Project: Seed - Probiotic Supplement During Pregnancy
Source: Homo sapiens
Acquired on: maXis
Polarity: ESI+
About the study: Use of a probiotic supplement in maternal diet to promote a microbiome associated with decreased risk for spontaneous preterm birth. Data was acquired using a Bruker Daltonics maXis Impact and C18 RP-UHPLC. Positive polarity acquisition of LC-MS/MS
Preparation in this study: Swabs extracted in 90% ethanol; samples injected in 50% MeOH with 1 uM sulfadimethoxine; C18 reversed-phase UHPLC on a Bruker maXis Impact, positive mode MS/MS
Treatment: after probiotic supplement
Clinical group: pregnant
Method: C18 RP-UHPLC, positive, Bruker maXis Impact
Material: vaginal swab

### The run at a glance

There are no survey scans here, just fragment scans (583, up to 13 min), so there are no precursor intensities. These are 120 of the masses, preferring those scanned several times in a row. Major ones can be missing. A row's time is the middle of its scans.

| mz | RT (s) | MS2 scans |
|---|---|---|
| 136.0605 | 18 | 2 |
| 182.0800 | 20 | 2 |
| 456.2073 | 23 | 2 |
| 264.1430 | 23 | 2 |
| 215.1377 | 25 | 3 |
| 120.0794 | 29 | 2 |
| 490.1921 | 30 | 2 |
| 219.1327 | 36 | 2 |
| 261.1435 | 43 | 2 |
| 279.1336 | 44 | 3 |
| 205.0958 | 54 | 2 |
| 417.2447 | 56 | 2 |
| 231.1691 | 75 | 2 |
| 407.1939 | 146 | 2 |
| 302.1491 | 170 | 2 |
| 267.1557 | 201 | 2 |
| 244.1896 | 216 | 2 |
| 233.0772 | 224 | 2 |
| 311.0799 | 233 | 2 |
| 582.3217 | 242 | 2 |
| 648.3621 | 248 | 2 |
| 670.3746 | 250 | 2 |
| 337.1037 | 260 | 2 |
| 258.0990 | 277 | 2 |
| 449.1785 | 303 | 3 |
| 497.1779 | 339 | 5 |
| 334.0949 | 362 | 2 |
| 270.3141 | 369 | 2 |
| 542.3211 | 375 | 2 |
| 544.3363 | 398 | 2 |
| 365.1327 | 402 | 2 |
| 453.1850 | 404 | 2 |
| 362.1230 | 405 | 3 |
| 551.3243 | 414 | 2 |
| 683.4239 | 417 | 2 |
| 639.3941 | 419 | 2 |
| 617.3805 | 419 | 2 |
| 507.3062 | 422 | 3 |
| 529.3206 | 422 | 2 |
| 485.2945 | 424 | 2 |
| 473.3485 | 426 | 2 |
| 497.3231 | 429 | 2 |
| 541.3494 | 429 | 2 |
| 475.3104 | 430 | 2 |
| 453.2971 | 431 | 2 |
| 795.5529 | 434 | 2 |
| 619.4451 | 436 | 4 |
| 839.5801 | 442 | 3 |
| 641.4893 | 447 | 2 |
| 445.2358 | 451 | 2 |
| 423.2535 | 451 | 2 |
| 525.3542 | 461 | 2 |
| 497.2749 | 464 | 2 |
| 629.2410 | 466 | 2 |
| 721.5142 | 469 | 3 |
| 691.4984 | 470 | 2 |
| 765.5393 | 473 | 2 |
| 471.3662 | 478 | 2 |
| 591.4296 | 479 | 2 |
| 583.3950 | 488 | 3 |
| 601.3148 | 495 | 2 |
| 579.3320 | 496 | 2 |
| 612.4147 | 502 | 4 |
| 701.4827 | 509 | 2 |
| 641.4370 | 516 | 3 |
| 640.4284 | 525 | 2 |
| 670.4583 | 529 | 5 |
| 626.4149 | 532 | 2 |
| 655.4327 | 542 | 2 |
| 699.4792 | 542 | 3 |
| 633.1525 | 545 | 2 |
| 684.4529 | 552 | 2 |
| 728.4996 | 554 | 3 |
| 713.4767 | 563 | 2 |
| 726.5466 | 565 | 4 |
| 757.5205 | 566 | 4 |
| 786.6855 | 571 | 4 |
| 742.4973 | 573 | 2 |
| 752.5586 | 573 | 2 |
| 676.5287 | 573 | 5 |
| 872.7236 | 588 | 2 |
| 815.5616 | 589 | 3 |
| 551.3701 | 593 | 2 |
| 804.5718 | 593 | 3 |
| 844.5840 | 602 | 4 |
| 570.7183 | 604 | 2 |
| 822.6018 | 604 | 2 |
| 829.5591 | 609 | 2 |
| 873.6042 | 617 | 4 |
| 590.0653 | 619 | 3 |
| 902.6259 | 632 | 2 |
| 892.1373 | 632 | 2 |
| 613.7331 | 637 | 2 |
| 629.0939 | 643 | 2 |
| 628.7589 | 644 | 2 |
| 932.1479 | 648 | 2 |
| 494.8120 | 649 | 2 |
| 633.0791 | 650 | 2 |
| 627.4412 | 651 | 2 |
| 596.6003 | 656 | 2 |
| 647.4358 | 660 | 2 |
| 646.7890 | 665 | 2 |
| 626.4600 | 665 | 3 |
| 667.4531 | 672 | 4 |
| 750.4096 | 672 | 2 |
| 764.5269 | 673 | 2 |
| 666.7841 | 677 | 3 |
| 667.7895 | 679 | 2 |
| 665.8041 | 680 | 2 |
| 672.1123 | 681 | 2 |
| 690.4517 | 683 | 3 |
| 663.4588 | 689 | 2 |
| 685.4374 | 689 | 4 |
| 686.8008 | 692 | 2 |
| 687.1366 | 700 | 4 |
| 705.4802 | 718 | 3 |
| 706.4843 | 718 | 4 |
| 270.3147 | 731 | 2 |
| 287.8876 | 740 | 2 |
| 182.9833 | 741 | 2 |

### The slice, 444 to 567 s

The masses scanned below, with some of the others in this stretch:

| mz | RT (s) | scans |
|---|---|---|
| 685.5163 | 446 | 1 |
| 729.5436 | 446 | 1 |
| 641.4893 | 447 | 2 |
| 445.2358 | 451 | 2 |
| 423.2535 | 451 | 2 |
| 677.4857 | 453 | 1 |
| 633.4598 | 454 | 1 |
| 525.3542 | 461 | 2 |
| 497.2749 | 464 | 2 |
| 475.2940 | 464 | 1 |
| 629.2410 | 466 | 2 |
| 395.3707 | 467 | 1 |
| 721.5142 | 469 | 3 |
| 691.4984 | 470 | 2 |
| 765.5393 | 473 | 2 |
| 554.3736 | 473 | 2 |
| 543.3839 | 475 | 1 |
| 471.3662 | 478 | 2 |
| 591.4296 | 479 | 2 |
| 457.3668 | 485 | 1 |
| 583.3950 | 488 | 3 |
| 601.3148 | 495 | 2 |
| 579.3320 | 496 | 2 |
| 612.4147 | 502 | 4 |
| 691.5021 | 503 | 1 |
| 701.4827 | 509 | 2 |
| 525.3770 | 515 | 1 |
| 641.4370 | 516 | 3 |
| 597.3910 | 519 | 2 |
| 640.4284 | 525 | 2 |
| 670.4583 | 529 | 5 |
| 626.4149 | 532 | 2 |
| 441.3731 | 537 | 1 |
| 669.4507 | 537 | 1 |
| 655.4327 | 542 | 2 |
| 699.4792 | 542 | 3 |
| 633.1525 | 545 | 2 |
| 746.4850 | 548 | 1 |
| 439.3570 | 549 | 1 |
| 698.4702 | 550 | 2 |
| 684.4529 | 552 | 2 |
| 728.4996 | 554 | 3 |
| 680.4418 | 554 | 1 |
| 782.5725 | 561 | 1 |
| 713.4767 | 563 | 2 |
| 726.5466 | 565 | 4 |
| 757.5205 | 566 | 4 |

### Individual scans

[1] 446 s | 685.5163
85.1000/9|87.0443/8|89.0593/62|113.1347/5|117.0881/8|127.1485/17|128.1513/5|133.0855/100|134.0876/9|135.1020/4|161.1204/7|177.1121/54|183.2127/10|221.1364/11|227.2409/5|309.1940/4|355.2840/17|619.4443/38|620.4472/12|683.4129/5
Ion C35H73O12+, likely [M+H]+ of C35H72O12; structure open.
Chance of each structure for C35H72O12 [M+H]+:
  CCCCCCCCCCCCCOCCOCCOCCOCCOCCOCCOCCOCCOCCOCCOCCO 42%
  CC(C)CCCCCCCCCCOCCOCCOCCOCCOCCOCCOCCOCCOCCOCCOCCO 5%
  something else 53%
Assigned peaks:
  355.2840 C21H39O4+
  221.1364 C10H21O5+
  177.1121 C8H17O4+
  135.1020 C6H15O3+
  133.0855 C6H13O3+
  127.1485 C9H19+
  117.0881 C6H13O2+
  89.0593 C4H9O2+
  87.0443 C4H7O2+
  85.1000 C6H13+

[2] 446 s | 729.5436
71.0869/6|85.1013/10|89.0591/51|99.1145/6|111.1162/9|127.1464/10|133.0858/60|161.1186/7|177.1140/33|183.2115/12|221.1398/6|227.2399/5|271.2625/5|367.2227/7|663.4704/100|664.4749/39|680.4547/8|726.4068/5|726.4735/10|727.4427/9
Fragments with one fitting formula: 127.1464 C9H19+, 111.1162 C8H15+, 99.1145 C7H15+, 89.0591 C4H9O2+, 85.1013 C6H13+. Possible markers: 89.0591 (polyethylene glycol unit).

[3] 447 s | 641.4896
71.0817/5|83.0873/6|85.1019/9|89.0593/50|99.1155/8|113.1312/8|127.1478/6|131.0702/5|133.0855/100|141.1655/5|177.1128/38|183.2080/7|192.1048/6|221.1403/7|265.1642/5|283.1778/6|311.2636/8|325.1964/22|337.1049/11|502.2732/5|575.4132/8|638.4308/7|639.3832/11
Ion C33H69O11+, likely [M+H]+ of C33H68O11; structure open.
Chance of each structure for C33H68O11 [M+H]+:
  C13-Alcohol-10-ethoxylate, CCCCCCCCCCCCCOCCOCCOCCOCCOCCOCCOCCOCCOCCOCCO 44%
  CC(C)CCCCCCCCCCOCCOCCOCCOCCOCCOCCOCCOCCOCCOCCO 5%
  something else 51%
Assigned peaks:
  575.4132 C31H59O9+
  325.1964 C18H29O5+
  265.1642 C12H25O6+
  183.2080 C13H27+
  133.0855 C6H13O3+
  131.0702 C6H11O3+
  127.1478 C9H19+
  113.1312 C8H17+
  99.1155 C7H15+
  89.0593 C4H9O2+
  85.1019 C6H13+

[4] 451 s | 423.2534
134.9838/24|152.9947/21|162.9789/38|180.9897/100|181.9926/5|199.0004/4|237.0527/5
Tentatively dibutyl 2-dibutoxyphosphorylbutanedioate, CCCCOC(=O)CC(C(=O)OCCCC)P(=O)(OCCCC)OCCCC (C20H39O7P, [M+H]+). This scan alone may not settle the call.
Chance of each structure for C20H39O7P [M+H]+:
  dibutyl 2-dibutoxyphosphorylbutanedioate, CCCCOC(=O)CC(C(=O)OCCCC)P(=O)(OCCCC)OCCCC 51%
  something else 49%
Assigned peaks:
  237.0527 C8H14O6P+ (C12H26O lost)
  180.9897 C4H6O6P+
  162.9789 C4H4O5P+
  152.9947 C3H6O5P+
  134.9838 C3H4O4P+

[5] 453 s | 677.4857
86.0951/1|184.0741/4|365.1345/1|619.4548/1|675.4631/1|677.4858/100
Best ion formula, uncertain: C35H70N2O8P+.
Assigned peaks:
  677.4858 C35H70N2O8P+ precursor
  86.0951 C5H12N+

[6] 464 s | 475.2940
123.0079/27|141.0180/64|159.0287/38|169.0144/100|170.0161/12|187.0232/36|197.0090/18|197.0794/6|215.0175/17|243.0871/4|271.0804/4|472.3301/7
Best ion formula, uncertain: C28H44O4P+. This scan alone may not settle the call. Much of the strong signal is not assigned to this ion.

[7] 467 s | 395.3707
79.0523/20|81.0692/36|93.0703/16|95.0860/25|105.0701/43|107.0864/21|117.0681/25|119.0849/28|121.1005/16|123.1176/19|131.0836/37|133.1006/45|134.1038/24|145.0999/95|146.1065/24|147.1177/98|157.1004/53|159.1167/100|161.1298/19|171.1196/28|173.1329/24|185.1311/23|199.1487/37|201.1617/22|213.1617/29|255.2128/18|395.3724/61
Fragments with one fitting formula: 121.1005 C9H13+, 107.0864 C8H11+, 95.0860 C7H11+, 93.0703 C7H9+.

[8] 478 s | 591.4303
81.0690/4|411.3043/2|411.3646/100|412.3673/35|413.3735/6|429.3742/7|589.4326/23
Best ion formula, uncertain: C35H59O7+. This scan alone may not settle the call.

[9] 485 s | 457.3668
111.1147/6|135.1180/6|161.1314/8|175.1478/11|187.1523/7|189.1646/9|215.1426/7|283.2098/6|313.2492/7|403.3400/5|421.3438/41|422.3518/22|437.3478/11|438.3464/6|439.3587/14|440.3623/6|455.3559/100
Best ion formula, uncertain: C30H49O3+. This scan alone may not settle the call.

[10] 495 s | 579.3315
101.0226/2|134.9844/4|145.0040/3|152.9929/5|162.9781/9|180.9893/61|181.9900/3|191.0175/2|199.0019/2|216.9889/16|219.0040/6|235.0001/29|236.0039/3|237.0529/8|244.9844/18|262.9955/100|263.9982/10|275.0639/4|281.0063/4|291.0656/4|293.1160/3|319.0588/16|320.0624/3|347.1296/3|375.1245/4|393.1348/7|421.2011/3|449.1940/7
Best ion formula, uncertain: C28H52O10P+. This scan alone may not settle the call.

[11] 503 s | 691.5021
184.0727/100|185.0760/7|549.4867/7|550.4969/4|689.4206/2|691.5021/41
Tentatively the lipid PC 28:2 (C36H68NO8P, [M+NH4]+). This scan alone may not settle the call.
Assigned peaks:
  691.5021 C36H72N2O8P+ precursor
  550.4969 C31H69NO4P+ (C5H3NO4 lost)

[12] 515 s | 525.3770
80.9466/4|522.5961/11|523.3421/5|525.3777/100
Best ion formula, uncertain: C28H54NaO7+. This scan alone may not settle the call.

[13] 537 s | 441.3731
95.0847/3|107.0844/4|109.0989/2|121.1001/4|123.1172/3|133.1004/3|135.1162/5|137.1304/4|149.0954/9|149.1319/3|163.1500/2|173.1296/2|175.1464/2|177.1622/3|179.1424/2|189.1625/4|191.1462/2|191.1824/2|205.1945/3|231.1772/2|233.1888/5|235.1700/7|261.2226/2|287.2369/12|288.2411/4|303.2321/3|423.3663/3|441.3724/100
[M+H]+ of C30H48O2, probably 11-oxo-alpha-amyrin, CC1CCC2(C)CCC3(C)C(=CC(=O)C4C5(C)CCC(O)C(C)(C)C5CCC43C)C2C1C. Class: Prenol lipids.
Chance of each structure for C30H48O2 [M+H]+:
  11-oxo-alpha-amyrin, CC1CCC2(C)CCC3(C)C(=CC(=O)C4C5(C)CCC(O)C(C)(C)C5CCC43C)C2C1C 71%
  11-oxo-beta-amyrin, CC1(C)CCC2(C)CCC3(C)C(=CC(=O)C4C5(C)CCC(O)C(C)(C)C5CCC43C)C2C1 16%
  something else 13%
Assigned peaks:
  441.3724 C30H49O2+ precursor
  303.2321 C20H31O2+ (C10H18 lost)
  287.2369 C20H31O+ (C10H18O lost)
  233.1888 C16H25O+
  205.1945 C15H25+
  189.1625 C14H21+
  179.1424 C12H19O+
  177.1622 C13H21+
  175.1464 C13H19+
  173.1296 C13H17+
  149.1319 C11H17+
  149.0954 C10H13O+
  137.1304 C10H17+
  135.1162 C10H15+
  133.1004 C10H13+
  123.1172 C9H15+
  121.1001 C9H13+
  109.0989 C8H13+
  107.0844 C8H11+
  95.0847 C7H11+

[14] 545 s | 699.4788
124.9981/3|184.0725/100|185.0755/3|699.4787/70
Tentatively the lipid PC 30:4 (C38H68NO8P, [M+H]+). The selected precursor is its M+1 isotope peak.

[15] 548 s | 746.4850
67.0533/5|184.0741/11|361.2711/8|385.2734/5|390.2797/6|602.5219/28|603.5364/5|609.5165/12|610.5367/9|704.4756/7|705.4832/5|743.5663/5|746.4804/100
Ranked ion formulas (unconfirmed): C39H74NO8P2+ 0.10. Precursor loses C2H2O to 704.4756.

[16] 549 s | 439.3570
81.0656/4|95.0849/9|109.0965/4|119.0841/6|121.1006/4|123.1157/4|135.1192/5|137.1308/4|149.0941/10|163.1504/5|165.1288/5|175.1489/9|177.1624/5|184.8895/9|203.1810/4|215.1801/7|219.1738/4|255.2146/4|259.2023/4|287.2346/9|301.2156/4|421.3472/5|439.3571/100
The ion is C30H47O2+.
Assigned peaks:
  439.3571 C30H47O2+ precursor
  421.3472 C30H45O+ (H2O lost)
  301.2156 C20H29O2+ (C10H18 lost)
  287.2346 C20H31O+ (C10H16O lost)
  259.2023 C18H27O+ (C12H20O lost)
  219.1738 C15H23O+
  177.1624 C13H21+
  149.0941 C10H13O+
  137.1308 C10H17+
  123.1157 C9H15+
  121.1006 C9H13+
  119.0841 C9H11+
  95.0849 C7H11+

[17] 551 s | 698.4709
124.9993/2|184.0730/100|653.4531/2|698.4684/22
PC 30:4, C38H68NO8P, [M+H]+; phosphatidylcholine by its class-specific fragments.

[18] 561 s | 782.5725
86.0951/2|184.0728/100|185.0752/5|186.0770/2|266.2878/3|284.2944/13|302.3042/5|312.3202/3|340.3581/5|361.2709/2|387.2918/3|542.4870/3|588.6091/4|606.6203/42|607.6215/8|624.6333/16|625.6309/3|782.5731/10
Ion C44H81NO8P+, likely [M+H]+ of C44H80NO8P; structure open. Class: Glycerophospholipids.
Assigned peaks:
  588.6091 C40H78NO+ (C4H3O7P lost)
  340.3581 C22H46NO+
  302.3042 C18H40NO2+
  284.2944 C18H38NO+

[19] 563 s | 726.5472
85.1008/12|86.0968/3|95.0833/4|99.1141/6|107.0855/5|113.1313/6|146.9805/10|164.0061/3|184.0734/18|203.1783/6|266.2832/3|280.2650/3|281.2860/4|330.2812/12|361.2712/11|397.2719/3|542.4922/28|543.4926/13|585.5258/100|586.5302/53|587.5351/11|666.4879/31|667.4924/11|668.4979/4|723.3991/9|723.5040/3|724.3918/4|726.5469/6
Best ion formula, uncertain: C39H78NNaO7P+. This ion alone may not settle the call.
Assigned peaks:
  203.1783 C15H23+
  146.9805 C2H5NaO4P+
  113.1313 C8H17+
  107.0855 C8H11+
  99.1141 C7H15+
  85.1008 C6H13+

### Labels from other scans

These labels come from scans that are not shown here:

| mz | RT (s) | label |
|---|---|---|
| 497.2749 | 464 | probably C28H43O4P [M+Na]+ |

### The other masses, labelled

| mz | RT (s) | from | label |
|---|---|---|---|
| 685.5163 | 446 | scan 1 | probably C35H72O12 [M+H]+ |
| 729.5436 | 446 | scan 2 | not assigned |
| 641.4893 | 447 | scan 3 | probably C33H68O11 [M+H]+ |
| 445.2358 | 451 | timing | probably [M+Na]+ of the molecule that gives 423.2535 (tentatively dibutyl 2-dibutoxyphosphorylbutanedioate), usually a lab contaminant |
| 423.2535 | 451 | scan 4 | tentatively dibutyl 2-dibutoxyphosphorylbutanedioate, C20H39O7P [M+H]+, usually a lab contaminant |
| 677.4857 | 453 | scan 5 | tentatively C35H70N2O8P+ |
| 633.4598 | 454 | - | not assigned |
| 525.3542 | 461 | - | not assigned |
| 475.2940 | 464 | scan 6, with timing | probably [M+H]+ of the molecule that gives 497.2749 (C28H43O4P) |
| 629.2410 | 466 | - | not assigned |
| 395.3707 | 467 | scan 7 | not assigned |
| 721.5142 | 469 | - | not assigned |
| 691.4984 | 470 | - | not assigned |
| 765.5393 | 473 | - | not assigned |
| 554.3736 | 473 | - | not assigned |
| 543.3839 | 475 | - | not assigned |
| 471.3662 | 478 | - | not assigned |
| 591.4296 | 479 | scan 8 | tentatively C35H59O7+ |
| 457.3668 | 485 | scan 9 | tentatively C30H49O3+ |
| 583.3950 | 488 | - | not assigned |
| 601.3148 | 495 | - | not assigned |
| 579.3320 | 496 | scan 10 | tentatively C28H52O10P+ |
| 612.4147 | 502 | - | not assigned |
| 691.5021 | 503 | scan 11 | tentatively PC 28:2, C36H68NO8P [M+NH4]+ |
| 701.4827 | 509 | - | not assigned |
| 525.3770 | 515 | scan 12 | tentatively C28H54NaO7+ |
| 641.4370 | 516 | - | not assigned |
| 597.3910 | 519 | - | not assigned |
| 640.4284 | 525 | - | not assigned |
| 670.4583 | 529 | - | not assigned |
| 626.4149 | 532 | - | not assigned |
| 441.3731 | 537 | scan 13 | likely 11-oxo-alpha-amyrin, C30H48O2 [M+H]+ |
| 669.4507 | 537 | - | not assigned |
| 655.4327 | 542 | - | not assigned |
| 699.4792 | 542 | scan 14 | perhaps an isotope peak of C38H69NO8P+ |
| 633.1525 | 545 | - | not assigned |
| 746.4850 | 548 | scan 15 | not assigned |
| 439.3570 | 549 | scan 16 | C30H47O2+ |
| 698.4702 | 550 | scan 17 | PC 30:4, C38H68NO8P [M+H]+ |
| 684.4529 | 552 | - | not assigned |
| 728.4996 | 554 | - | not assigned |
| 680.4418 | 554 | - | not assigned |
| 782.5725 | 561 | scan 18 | probably C44H80NO8P [M+H]+ |
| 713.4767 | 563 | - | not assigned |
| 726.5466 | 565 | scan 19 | tentatively C39H78NNaO7P+ |
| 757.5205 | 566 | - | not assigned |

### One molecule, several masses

- At 451 s, 2 masses probably come from one molecule, tentatively dibutyl 2-dibutoxyphosphorylbutanedioate (C20H39O7P), usually a lab contaminant: 423.2535 [M+H]+ and 445.2358 [M+Na]+.
- At 464 s, 2 masses probably come from one molecule, C28H43O4P: 497.2749 [M+Na]+ and 475.2940 [M+H]+.